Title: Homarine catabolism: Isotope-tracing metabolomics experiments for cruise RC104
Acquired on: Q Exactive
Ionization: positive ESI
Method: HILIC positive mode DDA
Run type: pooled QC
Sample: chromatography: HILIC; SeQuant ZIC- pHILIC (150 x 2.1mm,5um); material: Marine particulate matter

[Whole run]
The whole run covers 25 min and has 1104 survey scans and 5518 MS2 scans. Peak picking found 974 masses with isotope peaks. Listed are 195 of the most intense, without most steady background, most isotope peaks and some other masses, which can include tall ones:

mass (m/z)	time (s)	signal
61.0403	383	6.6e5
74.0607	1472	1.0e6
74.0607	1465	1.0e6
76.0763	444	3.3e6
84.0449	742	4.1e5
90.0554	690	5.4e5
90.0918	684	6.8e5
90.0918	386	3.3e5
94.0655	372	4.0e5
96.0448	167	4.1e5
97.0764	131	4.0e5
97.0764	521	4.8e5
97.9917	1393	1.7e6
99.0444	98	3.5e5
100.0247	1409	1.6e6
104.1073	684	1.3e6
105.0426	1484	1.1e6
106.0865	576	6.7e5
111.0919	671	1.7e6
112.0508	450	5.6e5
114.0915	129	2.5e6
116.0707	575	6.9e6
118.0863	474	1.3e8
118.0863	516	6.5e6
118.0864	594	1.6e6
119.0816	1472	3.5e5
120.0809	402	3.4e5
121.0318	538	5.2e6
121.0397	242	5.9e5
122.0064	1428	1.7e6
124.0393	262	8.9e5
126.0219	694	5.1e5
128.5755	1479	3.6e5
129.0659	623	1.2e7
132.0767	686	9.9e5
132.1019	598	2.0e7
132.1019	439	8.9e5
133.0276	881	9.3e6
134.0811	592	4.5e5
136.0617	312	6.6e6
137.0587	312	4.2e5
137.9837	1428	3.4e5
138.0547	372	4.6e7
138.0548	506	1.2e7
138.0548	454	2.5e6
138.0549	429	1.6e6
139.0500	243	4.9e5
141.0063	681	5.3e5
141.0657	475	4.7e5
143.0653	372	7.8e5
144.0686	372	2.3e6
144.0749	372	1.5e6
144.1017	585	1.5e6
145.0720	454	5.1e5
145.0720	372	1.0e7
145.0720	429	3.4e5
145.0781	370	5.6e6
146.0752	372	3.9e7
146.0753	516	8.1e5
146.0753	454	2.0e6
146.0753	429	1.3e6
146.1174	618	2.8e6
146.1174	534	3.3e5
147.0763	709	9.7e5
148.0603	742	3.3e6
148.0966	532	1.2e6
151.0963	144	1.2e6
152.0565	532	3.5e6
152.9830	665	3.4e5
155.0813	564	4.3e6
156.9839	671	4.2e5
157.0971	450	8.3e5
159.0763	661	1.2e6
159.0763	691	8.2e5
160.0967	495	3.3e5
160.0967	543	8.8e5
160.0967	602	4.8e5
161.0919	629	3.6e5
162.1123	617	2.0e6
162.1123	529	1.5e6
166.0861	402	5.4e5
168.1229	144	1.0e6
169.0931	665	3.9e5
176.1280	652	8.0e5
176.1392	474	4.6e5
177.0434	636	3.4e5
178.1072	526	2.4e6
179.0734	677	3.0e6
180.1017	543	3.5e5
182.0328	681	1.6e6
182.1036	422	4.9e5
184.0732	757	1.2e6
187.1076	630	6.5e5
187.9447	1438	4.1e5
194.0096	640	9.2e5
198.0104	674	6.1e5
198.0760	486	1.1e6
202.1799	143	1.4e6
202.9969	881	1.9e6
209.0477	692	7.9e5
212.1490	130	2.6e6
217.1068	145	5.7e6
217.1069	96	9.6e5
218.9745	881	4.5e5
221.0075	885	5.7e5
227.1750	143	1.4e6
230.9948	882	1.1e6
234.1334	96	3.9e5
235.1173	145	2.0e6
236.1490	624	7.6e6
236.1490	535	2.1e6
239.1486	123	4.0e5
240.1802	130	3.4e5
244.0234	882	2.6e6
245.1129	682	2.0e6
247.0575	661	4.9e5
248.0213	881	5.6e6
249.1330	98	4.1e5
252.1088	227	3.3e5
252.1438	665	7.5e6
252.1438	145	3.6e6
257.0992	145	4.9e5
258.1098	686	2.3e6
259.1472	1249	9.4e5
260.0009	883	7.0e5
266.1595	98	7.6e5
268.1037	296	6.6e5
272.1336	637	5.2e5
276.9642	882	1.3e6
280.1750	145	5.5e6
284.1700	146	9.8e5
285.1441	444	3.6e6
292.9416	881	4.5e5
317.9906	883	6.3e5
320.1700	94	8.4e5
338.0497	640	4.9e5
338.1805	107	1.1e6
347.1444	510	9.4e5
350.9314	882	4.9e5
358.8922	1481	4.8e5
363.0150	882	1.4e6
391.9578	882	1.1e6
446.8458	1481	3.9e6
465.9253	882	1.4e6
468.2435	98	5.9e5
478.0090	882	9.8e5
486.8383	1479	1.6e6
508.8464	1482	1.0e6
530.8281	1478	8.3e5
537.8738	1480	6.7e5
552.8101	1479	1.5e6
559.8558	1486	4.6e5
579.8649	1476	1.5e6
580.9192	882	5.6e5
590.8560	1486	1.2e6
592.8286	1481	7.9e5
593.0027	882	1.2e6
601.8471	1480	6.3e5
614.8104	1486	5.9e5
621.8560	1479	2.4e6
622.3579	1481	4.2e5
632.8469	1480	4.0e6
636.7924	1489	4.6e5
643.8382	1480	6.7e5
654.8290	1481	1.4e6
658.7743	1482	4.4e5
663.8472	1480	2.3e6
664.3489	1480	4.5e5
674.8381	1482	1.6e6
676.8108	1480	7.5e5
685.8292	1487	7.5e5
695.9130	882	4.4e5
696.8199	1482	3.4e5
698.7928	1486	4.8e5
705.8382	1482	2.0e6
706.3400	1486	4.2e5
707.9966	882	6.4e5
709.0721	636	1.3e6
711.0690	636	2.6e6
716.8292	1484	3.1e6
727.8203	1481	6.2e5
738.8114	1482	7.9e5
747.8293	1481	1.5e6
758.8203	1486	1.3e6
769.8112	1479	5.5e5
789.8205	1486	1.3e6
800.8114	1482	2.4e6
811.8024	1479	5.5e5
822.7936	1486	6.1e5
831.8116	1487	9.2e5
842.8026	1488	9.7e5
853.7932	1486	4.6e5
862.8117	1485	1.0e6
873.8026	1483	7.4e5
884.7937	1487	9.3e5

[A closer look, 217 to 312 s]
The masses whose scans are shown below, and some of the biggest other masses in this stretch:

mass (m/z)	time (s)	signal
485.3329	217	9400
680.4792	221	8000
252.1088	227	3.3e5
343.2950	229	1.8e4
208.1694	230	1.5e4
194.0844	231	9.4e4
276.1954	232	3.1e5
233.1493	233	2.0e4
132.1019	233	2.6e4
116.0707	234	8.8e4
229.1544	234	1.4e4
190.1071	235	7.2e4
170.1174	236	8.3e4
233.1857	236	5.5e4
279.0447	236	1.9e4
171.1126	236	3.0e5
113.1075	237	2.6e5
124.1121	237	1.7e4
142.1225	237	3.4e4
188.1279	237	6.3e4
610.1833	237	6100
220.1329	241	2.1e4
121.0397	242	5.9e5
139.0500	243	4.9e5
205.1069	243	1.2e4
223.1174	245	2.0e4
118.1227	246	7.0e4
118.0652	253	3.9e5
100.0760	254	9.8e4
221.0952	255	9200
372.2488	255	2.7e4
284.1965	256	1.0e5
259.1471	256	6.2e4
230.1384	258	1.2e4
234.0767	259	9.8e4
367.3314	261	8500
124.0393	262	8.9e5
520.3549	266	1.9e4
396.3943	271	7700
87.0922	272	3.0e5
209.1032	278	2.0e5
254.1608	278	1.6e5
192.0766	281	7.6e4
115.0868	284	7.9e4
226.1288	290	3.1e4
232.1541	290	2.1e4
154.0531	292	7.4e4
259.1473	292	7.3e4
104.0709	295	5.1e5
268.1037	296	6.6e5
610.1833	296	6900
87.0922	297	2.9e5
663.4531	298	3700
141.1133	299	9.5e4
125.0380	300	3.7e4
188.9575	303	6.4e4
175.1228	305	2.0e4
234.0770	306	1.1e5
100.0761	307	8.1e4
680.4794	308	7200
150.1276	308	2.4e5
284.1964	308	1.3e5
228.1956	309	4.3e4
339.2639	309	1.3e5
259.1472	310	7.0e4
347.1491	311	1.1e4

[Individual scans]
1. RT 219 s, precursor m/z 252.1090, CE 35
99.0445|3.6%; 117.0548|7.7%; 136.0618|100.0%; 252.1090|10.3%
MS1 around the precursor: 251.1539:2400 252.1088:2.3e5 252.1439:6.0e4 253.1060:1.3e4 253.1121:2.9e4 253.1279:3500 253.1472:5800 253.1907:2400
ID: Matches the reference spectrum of Deoxyadenosine. Formula C10H13N5O3, ion [M+H]+, structure Nc1ncnc2c1ncn2C1CC(O)C(CO)O1. (Purine nucleosides).
Peak assignments:
252.1090 precursor
136.0618 C5H6N5+ protonated adenine
117.0548 C5H9O3+ (piece *C1CC(O)C(CO)O1)
99.0445 C5H7O2+ loss of C5H7N5O

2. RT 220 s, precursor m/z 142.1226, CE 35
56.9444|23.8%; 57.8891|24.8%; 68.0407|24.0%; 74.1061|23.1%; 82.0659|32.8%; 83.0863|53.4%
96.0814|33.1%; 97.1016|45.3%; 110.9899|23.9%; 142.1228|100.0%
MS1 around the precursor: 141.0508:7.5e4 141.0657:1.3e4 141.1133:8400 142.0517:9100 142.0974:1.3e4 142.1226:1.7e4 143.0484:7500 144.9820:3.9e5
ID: Composition C8H16NO+; not identified further.
Peak assignments:
142.1228 precursor
97.1016 C7H13+ loss of CH3NO
96.0814 C6H10N+ loss of C2H6O
83.0863 C6H11+ loss of C2H5NO
82.0659 C5H8N+ loss of C3H8O
Chance of each structure for C8H15NO [M+H]+:
3-ethyl-3-(hydroxymethyl)pentanenitrile, CCC(CC)(CO)CC#N (12%)
2-hydroxy-2-propylpentanenitrile, CCCC(O)(C#N)CCC (4%)
something else (84%)

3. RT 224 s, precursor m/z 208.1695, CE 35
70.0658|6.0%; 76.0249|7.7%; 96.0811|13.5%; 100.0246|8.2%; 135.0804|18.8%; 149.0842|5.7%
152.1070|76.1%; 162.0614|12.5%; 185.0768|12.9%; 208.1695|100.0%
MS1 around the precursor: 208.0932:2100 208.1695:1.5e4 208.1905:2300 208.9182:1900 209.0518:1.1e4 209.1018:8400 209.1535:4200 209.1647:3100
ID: Composition C13H22NO+; not identified further.
Peak assignments:
208.1695 precursor
152.1070 C9H14NO+ loss of C4H8
135.0804 C9H11O+ loss of C4H11N
96.0811 C6H10N+ loss of C7H12O
70.0658 C4H8N+ loss of C9H14O
Chance of each structure for C13H21NO [M+H]+:
4-[2-(tert-butylamino)ethyl]-2-methylphenol, Cc1cc(CCNC(C)(C)C)ccc1O (10%)
4-[3-(tert-butylamino)propyl]phenol, CC(C)(C)NCCCc1ccc(O)cc1 (6%)
something else (84%)

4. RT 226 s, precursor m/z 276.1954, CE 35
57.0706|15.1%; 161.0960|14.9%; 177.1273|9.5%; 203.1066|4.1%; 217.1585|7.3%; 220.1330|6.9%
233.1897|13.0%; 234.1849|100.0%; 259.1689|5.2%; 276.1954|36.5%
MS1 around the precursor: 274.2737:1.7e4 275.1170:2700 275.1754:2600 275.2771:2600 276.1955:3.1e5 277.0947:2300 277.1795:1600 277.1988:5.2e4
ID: Composition C17H26NO2+; not identified further.
Peak assignments:
276.1954 precursor
259.1689 C17H23O2+ loss of NH3
234.1849 C15H24NO+ loss of C2H2O
233.1897 C16H25O+ loss of HNCO
220.1330 C13H18NO2+ loss of C4H8
217.1585 C15H21O+ loss of C2H5NO
203.1066 C13H15O2+ loss of C4H11N
177.1273 C12H17O+ loss of C5H9NO
161.0960 C11H13O+ loss of C6H13NO
57.0706 C4H9+
Chance of each structure for C17H25NO2 [M+H]+:
CC(C)(C)c1cc(C2CC(=O)N2)cc(C(C)(C)C)c1O (in silico) (10%)
3-(3,5-ditert-butyl-2-hydroxyphenyl)prop-2-enamide, CC(C)(C)c1cc(C=CC(N)=O)c(O)c(C(C)(C)C)c1 (3%)
something else (87%)

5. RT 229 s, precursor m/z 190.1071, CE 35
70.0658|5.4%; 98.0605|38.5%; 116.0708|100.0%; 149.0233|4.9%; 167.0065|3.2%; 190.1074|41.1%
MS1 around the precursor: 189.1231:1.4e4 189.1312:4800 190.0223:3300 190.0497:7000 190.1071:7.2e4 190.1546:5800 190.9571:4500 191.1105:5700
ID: Composition C8H16NO4+; not identified further. Likely class: Carboxylic acids and derivatives.
Peak assignments:
190.1074 precursor
116.0708 C5H10NO2+ loss of C3H6O2
98.0605 C5H8NO+ loss of C3H8O3
70.0658 C4H8N+ loss of C4H8O4

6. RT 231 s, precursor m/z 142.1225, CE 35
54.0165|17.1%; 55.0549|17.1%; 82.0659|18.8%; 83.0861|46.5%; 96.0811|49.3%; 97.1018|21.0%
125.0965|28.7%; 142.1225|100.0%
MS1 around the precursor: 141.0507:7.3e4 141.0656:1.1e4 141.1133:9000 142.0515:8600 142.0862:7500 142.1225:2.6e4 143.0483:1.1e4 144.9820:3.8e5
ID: Composition C8H16NO+; not identified further.
Peak assignments:
142.1225 precursor
125.0965 C8H13O+ loss of NH3
97.1018 C7H13+ loss of CH3NO
96.0811 C6H10N+ loss of C2H6O
83.0861 C6H11+ loss of C2H5NO
82.0659 C5H8N+ loss of C3H8O
55.0549 C4H7+ loss of C4H9NO
Chance of each structure for C8H17NO2 [M+H-H2O]+:
Pregabalin, CC(C)CC(CN)CC(=O)O (29%)
3-aminooctanoic acid, CCCCCC(N)CC(=O)O (3%)
something else (68%)

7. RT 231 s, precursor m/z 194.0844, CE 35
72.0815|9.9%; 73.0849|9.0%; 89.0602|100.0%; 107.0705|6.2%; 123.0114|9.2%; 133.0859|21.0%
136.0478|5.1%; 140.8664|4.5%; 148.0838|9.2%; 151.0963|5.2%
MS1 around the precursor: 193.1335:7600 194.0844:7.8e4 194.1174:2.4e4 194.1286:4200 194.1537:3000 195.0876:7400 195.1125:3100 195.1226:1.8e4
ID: Composition C7H16NO3S+; not identified further.
Peak assignments:
133.0859 C6H13O3+ loss of CH3NS
123.0114 C3H7O3S+ loss of C4H9N
107.0705 C4H11O3+ loss of C3H5NS
89.0602 C4H9O2+ loss of C3H7NOS
72.0815 C4H10N+ loss of C3H6O3S

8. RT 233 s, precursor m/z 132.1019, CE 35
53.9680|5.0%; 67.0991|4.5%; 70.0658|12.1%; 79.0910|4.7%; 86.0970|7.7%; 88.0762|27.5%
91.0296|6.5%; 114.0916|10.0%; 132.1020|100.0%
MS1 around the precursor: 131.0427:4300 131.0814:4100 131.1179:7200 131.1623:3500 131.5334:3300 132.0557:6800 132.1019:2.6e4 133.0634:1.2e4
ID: Composition C6H14NO2+; not identified further.
Peak assignments:
132.1020 precursor
114.0916 C6H12NO+ loss of H2O
88.0762 C4H10NO+ loss of C2H4O
86.0970 C5H12N+ loss of CH2O2
70.0658 C4H8N+ loss of C2H6O2

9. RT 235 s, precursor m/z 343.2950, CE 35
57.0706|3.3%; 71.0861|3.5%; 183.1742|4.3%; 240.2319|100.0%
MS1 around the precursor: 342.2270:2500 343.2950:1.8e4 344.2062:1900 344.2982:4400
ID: Composition C19H39N2O3+; not identified further. Likely class: Carboxylic acids and derivatives.
Peak assignments:
240.2319 C15H30NO+ loss of C4H9NO2
183.1742 C12H23O+ loss of C7H16N2O2

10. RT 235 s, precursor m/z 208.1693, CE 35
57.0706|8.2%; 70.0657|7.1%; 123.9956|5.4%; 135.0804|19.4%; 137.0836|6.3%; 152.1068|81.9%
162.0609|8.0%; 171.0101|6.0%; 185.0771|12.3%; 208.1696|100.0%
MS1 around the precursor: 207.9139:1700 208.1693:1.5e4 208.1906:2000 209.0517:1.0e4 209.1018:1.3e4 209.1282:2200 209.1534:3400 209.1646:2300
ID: Composition C13H22NO+; not identified further.
Peak assignments:
208.1696 precursor
152.1068 C9H14NO+ loss of C4H8
135.0804 C9H11O+ loss of C4H11N
70.0657 C4H8N+ loss of C9H14O
57.0706 C4H9+ loss of C9H13NO
Chance of each structure for C13H21NO [M+H]+:
4-[2-(tert-butylamino)ethyl]-2-methylphenol, Cc1cc(CCNC(C)(C)C)ccc1O (10%)
4-[3-(tert-butylamino)propyl]phenol, CC(C)(C)NCCCc1ccc(O)cc1 (6%)
something else (84%)

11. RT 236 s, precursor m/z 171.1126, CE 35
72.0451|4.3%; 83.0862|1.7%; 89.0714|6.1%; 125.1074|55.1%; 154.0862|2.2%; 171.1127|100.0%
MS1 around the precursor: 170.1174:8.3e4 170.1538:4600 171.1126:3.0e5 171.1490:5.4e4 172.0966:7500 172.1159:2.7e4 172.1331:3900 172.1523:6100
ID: Composition C8H15N2O2+; not identified further.
Peak assignments:
171.1127 precursor
125.1074 C7H13N2+ loss of CH2O2
89.0714 C3H9N2O+ loss of C5H6O
72.0451 C3H6NO+ loss of C5H9NO

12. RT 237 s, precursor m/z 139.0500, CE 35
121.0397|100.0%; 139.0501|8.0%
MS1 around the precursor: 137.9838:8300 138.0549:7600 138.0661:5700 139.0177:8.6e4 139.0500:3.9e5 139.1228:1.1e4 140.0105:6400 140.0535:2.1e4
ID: C6H7N2O2+; most likely C6H6N2O2 as [M+H]+. No structure assigned.
Peak assignments:
139.0501 precursor
121.0397 C6H5N2O+ loss of H2O
Chance of each structure for C6H6N2O2 [M+H]+:
Urocanic acid, O=C(O)C=Cc1cnc[nH]1 (49%)
2-aminonicotinic acid, Nc1ncccc1C(=O)O (8%)
something else (43%)

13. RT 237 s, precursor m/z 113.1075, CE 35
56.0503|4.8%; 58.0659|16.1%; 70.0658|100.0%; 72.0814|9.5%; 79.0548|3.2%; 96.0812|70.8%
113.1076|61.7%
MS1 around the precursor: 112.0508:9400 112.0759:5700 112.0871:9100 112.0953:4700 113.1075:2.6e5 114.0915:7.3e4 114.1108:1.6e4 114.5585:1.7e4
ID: C6H13N2+; most likely C6H12N2 as [M+H]+. No structure assigned.
Peak assignments:
113.1076 precursor
96.0812 C6H10N+ loss of NH3
72.0814 C4H10N+ loss of C2H3N
70.0658 C4H8N+ loss of C2H5N
58.0659 C3H8N+ loss of C3H5N
56.0503 C3H6N+ loss of C3H7N

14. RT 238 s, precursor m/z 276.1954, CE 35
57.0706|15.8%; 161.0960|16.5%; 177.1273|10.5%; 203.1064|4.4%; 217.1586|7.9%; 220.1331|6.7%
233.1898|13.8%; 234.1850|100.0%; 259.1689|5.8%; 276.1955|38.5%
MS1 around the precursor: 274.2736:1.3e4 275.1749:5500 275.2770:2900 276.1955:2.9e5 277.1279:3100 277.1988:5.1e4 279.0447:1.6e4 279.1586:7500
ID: Composition C17H26NO2+; not identified further.
Peak assignments:
276.1955 precursor
234.1850 C15H24NO+ loss of C2H2O
233.1898 C16H25O+ loss of HNCO
220.1331 C13H18NO2+ loss of C4H8
217.1586 C15H21O+ loss of C2H5NO
203.1064 C13H15O2+ loss of C4H11N
177.1273 C12H17O+ loss of C5H9NO
161.0960 C11H13O+ loss of C6H13NO
57.0706 C4H9+
Chance of each structure for C17H25NO2 [M+H]+:
CC(C)(C)c1cc(C2CC(=O)N2)cc(C(C)(C)C)c1O (in silico) (10%)
3-(3,5-ditert-butyl-2-hydroxyphenyl)prop-2-enamide, CC(C)(C)c1cc(C=CC(N)=O)c(O)c(C(C)(C)C)c1 (3%)
something else (87%)

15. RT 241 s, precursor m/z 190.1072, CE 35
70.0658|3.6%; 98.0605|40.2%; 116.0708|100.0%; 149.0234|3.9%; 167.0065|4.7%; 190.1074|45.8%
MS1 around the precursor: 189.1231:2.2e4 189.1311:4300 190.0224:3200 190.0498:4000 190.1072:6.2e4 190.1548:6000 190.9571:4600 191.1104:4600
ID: Composition C8H16NO4+; not identified further. Likely class: Carboxylic acids and derivatives.
Peak assignments:
190.1074 precursor
116.0708 C5H10NO2+ loss of C3H6O2
98.0605 C5H8NO+ loss of C3H8O3

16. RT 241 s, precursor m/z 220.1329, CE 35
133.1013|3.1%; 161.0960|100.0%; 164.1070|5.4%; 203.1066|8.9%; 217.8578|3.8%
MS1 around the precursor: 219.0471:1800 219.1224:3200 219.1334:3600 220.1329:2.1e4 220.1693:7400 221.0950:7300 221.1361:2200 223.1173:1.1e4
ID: Composition C13H18NO2+; not identified further.
Peak assignments:
203.1066 C13H15O2+ loss of NH3
164.1070 C10H14NO+ loss of C3H4O
161.0960 C11H13O+ loss of C2H5NO

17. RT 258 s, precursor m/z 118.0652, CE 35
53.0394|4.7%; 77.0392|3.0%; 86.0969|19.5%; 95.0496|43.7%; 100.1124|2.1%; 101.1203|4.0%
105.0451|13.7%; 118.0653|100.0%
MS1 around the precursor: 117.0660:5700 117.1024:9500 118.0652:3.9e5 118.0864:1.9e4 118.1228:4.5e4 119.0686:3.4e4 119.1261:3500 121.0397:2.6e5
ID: Composition C8H8N+; not identified further.

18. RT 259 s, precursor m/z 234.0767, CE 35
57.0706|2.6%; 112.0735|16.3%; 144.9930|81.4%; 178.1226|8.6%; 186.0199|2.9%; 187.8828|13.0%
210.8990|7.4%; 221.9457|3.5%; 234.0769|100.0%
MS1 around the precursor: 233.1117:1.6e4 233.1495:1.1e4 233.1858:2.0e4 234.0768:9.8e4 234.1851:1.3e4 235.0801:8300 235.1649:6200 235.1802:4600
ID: [M+Na]+ of C7H17NO4S; best candidate, uncertain: C[N+](C)(CCO)CCCS(=O)(=O)[O-]. Likely class: Organic sulfonic acids and derivatives.
Peak assignments:
234.0769 precursor
144.9930 C3H6NaO3S+ loss of C4H11NO
112.0735 C4H11NNaO+ loss of C3H6O3S
Chance of each structure for C7H17NO4S [M+Na]+:
C[N+](C)(CCO)CCCS(=O)(=O)[O-] (54%)
something else (46%)

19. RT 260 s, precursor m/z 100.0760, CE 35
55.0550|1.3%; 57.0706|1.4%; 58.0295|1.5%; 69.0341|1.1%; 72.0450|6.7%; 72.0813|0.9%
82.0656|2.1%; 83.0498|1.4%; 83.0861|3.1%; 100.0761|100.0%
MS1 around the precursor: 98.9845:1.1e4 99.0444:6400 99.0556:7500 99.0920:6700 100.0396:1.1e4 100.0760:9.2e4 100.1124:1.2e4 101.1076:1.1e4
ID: C5H10NO+; most likely C5H9NO as [M+H]+. No structure assigned.
Peak assignments:
100.0761 precursor
83.0498 C5H7O+ loss of NH3
82.0656 C5H8N+ loss of H2O
72.0813 C4H10N+ loss of CO
72.0450 C3H6NO+ loss of C2H4
69.0341 C4H5O+ loss of CH5N
58.0295 C2H4NO+ loss of C3H6
57.0706 C4H9+ loss of HNCO
55.0550 C4H7+ loss of CH3NO
Chance of each structure for C5H9NO [M+H]+:
Butyl isocyanate, CCCCN=C=O (16%)
4-ethylazetidin-2-one, CCC1CC(=O)N1 (7%)
something else (77%)

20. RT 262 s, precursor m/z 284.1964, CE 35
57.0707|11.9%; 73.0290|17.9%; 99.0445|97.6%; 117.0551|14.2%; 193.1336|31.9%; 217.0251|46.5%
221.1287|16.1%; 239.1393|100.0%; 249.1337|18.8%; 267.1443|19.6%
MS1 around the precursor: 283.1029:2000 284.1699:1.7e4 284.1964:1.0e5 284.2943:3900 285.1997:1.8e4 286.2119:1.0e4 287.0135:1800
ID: Best ion formula, uncertain: C14H26N3O3+. This scan alone may not settle the call.
Peak assignments:
239.1393 C12H19N2O3+ loss of C2H7N
221.1287 C12H17N2O2+
193.1336 C11H17N2O+ loss of C3H9NO2
117.0551 C5H9O3+ loss of C9H17N3
99.0445 C5H7O2+ loss of C9H19N3O
73.0290 C3H5O2+
57.0707 C4H9+

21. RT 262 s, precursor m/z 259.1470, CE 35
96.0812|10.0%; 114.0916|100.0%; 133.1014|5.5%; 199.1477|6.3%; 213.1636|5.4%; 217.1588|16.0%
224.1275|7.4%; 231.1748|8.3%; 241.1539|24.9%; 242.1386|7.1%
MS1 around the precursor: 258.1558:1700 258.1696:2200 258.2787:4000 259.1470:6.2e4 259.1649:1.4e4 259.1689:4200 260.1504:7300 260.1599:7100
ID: Tentative formulas, best first: C12H23N2O2S+, score 0.50. If C12H23N2O2S+: assigned ions: 133.1014 C10H13+, 114.0916 C6H12NO+, 96.0812 C6H10N+.

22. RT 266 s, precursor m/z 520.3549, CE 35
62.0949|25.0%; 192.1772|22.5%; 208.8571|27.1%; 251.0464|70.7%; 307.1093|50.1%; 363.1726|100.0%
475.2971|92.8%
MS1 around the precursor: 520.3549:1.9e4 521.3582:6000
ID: [M+NH4]+ of C30H47O4P; best candidate, uncertain: bis(2,4-ditert-butylphenyl) ethyl phosphate, CCOP(=O)(Oc1ccc(C(C)(C)C)cc1C(C)(C)C)Oc1ccc(C(C)(C)C)cc1C(C)(C)C. This scan alone may not settle the call.
Peak assignments:
475.2971 C28H44O4P+ loss of C2H7N
363.1726 C20H28O4P+ loss of C10H23N
307.1093 C16H20O4P+
251.0464 C12H12O4P+
Chance of each structure for C30H47O4P [M+NH4]+:
bis(2,4-ditert-butylphenyl) ethyl phosphate, CCOP(=O)(Oc1ccc(C(C)(C)C)cc1C(C)(C)C)Oc1ccc(C(C)(C)C)cc1C(C)(C)C (70%)
something else (30%)

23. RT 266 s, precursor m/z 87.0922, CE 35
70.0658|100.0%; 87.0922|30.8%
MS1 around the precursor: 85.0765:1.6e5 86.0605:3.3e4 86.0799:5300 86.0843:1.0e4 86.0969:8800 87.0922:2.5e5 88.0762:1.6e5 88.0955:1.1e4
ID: C4H11N2+; most likely C4H10N2 as [M+H]+. No structure assigned.
Peak assignments:
87.0922 precursor
70.0658 C4H8N+ loss of NH3
Chance of each structure for C4H10N2 [M+H]+:
2-methylprop-1-ene-1,1-diamine, CC(C)=C(N)N (11%)
1-imino-2-methylpropan-2-amine, CC(C)(N)C=N (4%)
but-3-ene-1,1-diamine, C=CCC(N)N (4%)
2-(methylideneamino)propan-2-amine, C=NC(C)(C)N (4%)
pyrrolidin-3-amine, NC1CCNC1 (3%)
something else (74%)

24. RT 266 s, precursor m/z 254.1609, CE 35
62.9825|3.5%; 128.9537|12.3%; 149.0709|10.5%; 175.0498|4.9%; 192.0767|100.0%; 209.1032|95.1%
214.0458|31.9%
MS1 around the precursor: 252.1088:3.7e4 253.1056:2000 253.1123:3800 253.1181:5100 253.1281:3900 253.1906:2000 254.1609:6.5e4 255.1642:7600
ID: Mass differences fit C2H7N to 209.1032. By mass alone: 149.0709 C8H9N2O+.

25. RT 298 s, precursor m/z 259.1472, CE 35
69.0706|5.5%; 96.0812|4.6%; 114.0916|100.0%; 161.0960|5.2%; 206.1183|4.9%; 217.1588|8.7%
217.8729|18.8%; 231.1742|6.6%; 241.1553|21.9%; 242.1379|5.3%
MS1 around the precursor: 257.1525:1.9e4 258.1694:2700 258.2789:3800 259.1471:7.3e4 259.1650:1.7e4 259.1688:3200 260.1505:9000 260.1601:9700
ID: Tentative formulas, best first: C12H23N2O2S+, score 0.60. If C12H23N2O2S+: fragment formulas: 161.0960 C11H13O+, 114.0916 C6H12NO+, 96.0812 C6H10N+, 69.0706 C5H9+.

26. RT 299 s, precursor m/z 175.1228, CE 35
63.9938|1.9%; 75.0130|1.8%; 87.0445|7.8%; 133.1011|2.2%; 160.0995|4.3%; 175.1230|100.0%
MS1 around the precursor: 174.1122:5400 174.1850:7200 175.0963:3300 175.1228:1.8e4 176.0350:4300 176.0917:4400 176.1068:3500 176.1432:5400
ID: Composition C11H15N2+; not identified further. This scan alone may not settle the call.

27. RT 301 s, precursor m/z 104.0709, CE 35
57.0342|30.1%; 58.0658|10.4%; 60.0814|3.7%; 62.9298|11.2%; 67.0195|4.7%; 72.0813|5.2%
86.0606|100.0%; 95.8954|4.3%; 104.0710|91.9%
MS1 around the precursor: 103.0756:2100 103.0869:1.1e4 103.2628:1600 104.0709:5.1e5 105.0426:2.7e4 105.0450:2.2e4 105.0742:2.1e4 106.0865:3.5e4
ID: [M+H]+ of C4H9NO2, probably 3-aminoisobutanoic acid, CC(CN)C(=O)O.
Peak assignments:
104.0710 precursor
86.0606 C4H8NO+ loss of H2O
58.0658 C3H8N+ loss of CH2O2
57.0342 C3H5O+ loss of CH5NO
Chance of each structure for C4H9NO2 [M+H]+:
3-aminoisobutanoic acid, CC(CN)C(=O)O (79%)
something else (21%)

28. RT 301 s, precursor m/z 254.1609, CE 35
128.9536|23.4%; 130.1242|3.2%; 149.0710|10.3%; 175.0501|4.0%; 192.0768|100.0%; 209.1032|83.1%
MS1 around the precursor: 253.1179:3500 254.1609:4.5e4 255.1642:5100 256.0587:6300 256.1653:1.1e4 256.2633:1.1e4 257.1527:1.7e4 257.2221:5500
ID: Mass differences fit C2H7N to 209.1032. By mass alone: 149.0710 C8H9N2O+.

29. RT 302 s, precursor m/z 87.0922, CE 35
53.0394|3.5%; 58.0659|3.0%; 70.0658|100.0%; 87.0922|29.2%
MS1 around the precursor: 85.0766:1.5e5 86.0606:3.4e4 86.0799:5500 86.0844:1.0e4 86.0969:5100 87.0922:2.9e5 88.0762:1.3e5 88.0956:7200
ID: C4H11N2+; most likely C4H10N2 as [M+H]+. No structure assigned.
Peak assignments:
87.0922 precursor
70.0658 C4H8N+ loss of NH3

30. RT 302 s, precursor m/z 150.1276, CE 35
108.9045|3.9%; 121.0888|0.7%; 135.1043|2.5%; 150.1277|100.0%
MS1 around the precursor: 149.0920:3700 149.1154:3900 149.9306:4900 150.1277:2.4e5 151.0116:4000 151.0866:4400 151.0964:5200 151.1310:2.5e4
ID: Composition C10H16N+; not identified further.

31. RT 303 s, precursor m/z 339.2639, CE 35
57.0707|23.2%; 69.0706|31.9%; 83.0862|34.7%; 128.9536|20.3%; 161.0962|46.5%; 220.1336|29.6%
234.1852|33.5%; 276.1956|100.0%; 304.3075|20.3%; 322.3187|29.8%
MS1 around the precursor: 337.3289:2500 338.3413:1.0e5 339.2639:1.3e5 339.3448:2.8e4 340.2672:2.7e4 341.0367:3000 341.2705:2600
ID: Tentative formulas, best first: C19H35N2O3+, score 0.65. The first would be C19H34N2O3 as [M+H]+. If C19H35N2O3+: assigned ions: 276.1956 C17H26NO2+, 234.1852 C15H24NO+, 161.0962 C11H13O+, 83.0862 C6H11+, 69.0706 C5H9+, 57.0707 C4H9+.

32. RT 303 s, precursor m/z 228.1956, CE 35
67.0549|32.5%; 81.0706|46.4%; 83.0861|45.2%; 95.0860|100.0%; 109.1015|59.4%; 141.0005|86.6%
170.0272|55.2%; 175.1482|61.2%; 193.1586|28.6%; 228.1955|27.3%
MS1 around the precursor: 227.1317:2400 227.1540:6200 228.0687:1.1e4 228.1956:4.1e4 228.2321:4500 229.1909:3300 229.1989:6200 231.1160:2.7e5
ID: C13H26NO2+; most likely C13H25NO2 as [M+H]+. No structure assigned.
Peak assignments:
228.1955 precursor
193.1586 C13H21O+ loss of H2O + NH3
175.1482 C13H19+ loss of 2 H2O + NH3
109.1015 C8H13+ loss of C5H13NO2
95.0860 C7H11+ loss of C6H15NO2
83.0861 C6H11+ loss of C7H15NO2
81.0706 C6H9+ loss of C7H17NO2
67.0549 C5H7+ loss of C8H19NO2
Chance of each structure for C13H25NO2 [M+H]+:
13-aminotridec-8-enoic acid, NCCCCC=CCCCCCCC(=O)O (33%)
something else (67%)

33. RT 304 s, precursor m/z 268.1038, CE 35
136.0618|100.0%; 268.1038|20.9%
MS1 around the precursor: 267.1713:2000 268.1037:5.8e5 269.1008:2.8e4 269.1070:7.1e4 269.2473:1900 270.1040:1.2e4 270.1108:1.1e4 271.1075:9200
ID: Composition C10H14N5O4+; not identified further. This scan alone may not settle the call.
Peak assignments:
268.1038 precursor
136.0618 C5H6N5+ loss of C5H8O4
Chance of each structure for C10H13N5O4 [M+H]+:
2-(hydroxymethyl)-5-(2-imino-1H-purin-9-yl)oxolane-3,4-diol, N=c1nc2c(c[nH]1)ncn2C1OC(CO)C(O)C1O (11%)
Adenosine, Nc1ncnc2c1ncn2C1OC(CO)C(O)C1O (6%)
2-(6-aminopurin-9-yl)-5-methoxyoxolane-3,4-diol, COC1OC(n2cnc3c(N)ncnc32)C(O)C1O (6%)
Nc1nncc2c1ncn2C1OC(CO)C(O)C1O (3%)
something else (74%)

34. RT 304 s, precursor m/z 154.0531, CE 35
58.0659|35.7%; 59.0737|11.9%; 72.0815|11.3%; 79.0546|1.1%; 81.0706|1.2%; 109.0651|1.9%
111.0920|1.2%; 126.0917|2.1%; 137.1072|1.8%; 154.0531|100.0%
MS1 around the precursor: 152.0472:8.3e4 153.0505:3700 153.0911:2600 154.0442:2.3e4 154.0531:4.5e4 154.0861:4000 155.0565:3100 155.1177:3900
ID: No annotation.

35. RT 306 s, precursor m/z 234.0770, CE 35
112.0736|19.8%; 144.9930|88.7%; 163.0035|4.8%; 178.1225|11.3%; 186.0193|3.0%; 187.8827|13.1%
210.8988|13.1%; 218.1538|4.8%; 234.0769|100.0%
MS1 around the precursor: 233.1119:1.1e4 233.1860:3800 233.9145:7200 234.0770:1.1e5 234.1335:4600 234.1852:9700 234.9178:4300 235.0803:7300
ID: [M+Na]+ of C7H17NO4S; best candidate, uncertain: C[N+](C)(CCO)CCCS(=O)(=O)[O-]. Likely class: Organic sulfonic acids and derivatives.
Peak assignments:
234.0769 precursor
163.0035 C3H8NaO4S+ loss of C4H9N
144.9930 C3H6NaO3S+ loss of C4H11NO
112.0736 C4H11NNaO+ loss of C3H6O3S
Chance of each structure for C7H17NO4S [M+Na]+:
C[N+](C)(CCO)CCCS(=O)(=O)[O-] (54%)
something else (46%)

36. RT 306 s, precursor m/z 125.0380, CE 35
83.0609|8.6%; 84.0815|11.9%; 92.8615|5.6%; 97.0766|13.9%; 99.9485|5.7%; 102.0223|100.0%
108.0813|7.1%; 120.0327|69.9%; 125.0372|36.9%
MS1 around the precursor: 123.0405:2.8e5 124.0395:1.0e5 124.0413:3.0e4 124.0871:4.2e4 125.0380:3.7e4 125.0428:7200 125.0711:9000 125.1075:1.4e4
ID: No annotation.

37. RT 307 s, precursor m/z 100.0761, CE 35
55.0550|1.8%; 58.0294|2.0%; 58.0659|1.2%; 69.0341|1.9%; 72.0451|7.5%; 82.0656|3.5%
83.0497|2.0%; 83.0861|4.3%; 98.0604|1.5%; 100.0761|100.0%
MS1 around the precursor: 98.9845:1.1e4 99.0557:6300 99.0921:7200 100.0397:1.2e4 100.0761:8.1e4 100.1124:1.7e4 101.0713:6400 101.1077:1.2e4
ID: C5H10NO+; most likely C5H9NO as [M+H]+. No structure assigned.
Peak assignments:
100.0761 precursor
83.0497 C5H7O+ loss of NH3
82.0656 C5H8N+ loss of H2O
72.0451 C3H6NO+ loss of C2H4
69.0341 C4H5O+ loss of CH5N
58.0659 C3H8N+ loss of C2H2O
58.0294 C2H4NO+ loss of C3H6
55.0550 C4H7+ loss of CH3NO
Chance of each structure for C5H9NO [M+H]+:
Butyl isocyanate, CCCCN=C=O (16%)
4-ethylazetidin-2-one, CCC1CC(=O)N1 (7%)
something else (77%)

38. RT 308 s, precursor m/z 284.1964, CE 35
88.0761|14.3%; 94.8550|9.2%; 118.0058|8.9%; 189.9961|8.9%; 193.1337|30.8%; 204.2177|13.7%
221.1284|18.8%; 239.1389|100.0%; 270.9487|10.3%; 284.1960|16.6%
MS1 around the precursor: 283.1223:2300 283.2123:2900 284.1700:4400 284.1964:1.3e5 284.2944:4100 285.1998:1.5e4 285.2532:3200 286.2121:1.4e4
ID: Best ion formula, uncertain: C14H26N3O3+.
Peak assignments:
284.1960 precursor
239.1389 C12H19N2O3+ loss of C2H7N
221.1284 C12H17N2O2+
193.1337 C11H17N2O+ loss of C3H9NO2
88.0761 C4H10NO+ loss of C10H16N2O2

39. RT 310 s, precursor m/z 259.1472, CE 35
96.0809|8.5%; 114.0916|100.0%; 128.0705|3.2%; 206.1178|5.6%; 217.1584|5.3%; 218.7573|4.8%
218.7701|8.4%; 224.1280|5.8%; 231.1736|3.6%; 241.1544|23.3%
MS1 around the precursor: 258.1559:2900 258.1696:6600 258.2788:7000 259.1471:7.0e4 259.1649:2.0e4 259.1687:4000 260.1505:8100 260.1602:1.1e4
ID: Tentative formulas, best first: C12H23N2O2S+, score 0.60. If C12H23N2O2S+: fragment formulas: 114.0916 C6H12NO+, 96.0809 C6H10N+.

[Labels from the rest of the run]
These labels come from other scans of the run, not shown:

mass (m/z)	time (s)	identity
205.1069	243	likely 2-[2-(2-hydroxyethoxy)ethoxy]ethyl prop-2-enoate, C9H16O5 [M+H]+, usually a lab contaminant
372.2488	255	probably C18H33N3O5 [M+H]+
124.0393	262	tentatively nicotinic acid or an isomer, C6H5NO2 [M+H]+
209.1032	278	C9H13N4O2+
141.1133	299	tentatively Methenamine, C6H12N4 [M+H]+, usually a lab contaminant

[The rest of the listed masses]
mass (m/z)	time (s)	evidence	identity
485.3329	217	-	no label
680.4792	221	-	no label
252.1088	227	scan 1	putatively Deoxyadenosine, C10H13N5O3 [M+H]+
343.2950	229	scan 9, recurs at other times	C19H39N2O3+ (perhaps background, or a peak's tail)
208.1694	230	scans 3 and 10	C13H22NO+
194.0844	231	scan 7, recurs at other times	C7H16NO3S+ (perhaps background, or a peak's tail)
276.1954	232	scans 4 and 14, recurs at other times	C17H26NO2+ (perhaps background, or a peak's tail)
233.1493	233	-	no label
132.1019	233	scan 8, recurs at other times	C6H14NO2+ (perhaps background, or a peak's tail)
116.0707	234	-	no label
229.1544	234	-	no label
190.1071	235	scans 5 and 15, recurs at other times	C8H16NO4+ (perhaps background, or a peak's tail)
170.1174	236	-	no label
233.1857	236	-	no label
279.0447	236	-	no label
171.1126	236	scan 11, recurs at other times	C8H15N2O2+ (perhaps background, or a peak's tail)
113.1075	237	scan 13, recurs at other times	probably C6H12N2 [M+H]+ (perhaps background, or a peak's tail)
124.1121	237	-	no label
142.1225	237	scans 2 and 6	C8H16NO+
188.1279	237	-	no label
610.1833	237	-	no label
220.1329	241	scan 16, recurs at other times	C13H18NO2+ (perhaps background, or a peak's tail)
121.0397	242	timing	probably [M+H-H2O]+ of the molecule that gives 139.0500 (C6H6N2O2)
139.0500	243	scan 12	probably C6H6N2O2 [M+H]+
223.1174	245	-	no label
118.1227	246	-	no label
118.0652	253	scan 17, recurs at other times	probably C8H8N+ (perhaps background, or a peak's tail)
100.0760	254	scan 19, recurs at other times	probably C5H9NO [M+H]+ (perhaps background, or a peak's tail)
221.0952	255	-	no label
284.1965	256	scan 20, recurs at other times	tentatively C14H26N3O3+ (perhaps background, or a peak's tail)
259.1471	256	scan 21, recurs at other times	no label (perhaps background, or a peak's tail)
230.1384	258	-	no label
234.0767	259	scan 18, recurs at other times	tentatively C[N+](C)(CCO)CCCS(=O)(=O)[O-], C7H17NO4S [M+Na]+, usually a lab contaminant (perhaps background, or a peak's tail)
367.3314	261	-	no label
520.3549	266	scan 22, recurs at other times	tentatively bis(2,4-ditert-butylphenyl) ethyl phosphate, C30H47O4P [M+NH4]+, usually a lab contaminant (perhaps background, or a peak's tail)
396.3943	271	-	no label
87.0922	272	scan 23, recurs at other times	probably C4H10N2 [M+H]+ (perhaps background, or a peak's tail)
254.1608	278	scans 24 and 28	no label
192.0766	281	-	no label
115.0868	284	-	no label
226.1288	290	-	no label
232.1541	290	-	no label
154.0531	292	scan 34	no label
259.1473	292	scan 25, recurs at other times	no label (perhaps background, or a peak's tail)
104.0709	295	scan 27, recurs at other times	likely 3-aminoisobutanoic acid, C4H9NO2 [M+H]+ (perhaps background, or a peak's tail)
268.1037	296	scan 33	probably C10H14N5O4+
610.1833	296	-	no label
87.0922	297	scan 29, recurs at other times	probably C4H10N2 [M+H]+ (perhaps background, or a peak's tail)
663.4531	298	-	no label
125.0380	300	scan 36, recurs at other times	no label (perhaps background, or a peak's tail)
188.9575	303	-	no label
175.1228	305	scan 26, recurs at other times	probably C11H15N2+ (perhaps background, or a peak's tail)
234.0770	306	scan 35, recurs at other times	tentatively C[N+](C)(CCO)CCCS(=O)(=O)[O-], C7H17NO4S [M+Na]+, usually a lab contaminant (perhaps background, or a peak's tail)
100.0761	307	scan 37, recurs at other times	probably C5H9NO [M+H]+ (perhaps background, or a peak's tail)
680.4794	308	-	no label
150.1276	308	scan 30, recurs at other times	probably C10H16N+ (perhaps background, or a peak's tail)
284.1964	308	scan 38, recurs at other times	tentatively C14H26N3O3+ (perhaps background, or a peak's tail)
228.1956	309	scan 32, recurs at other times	probably C13H25NO2 [M+H]+ (perhaps background, or a peak's tail)
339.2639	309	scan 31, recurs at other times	no label (perhaps background, or a peak's tail)
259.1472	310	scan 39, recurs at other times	no label (perhaps background, or a peak's tail)
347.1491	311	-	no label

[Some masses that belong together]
- At 243 s, 2 masses probably come from one molecule, C6H6N2O2: 139.0500 [M+H]+ and 121.0397 [M+H-H2O]+.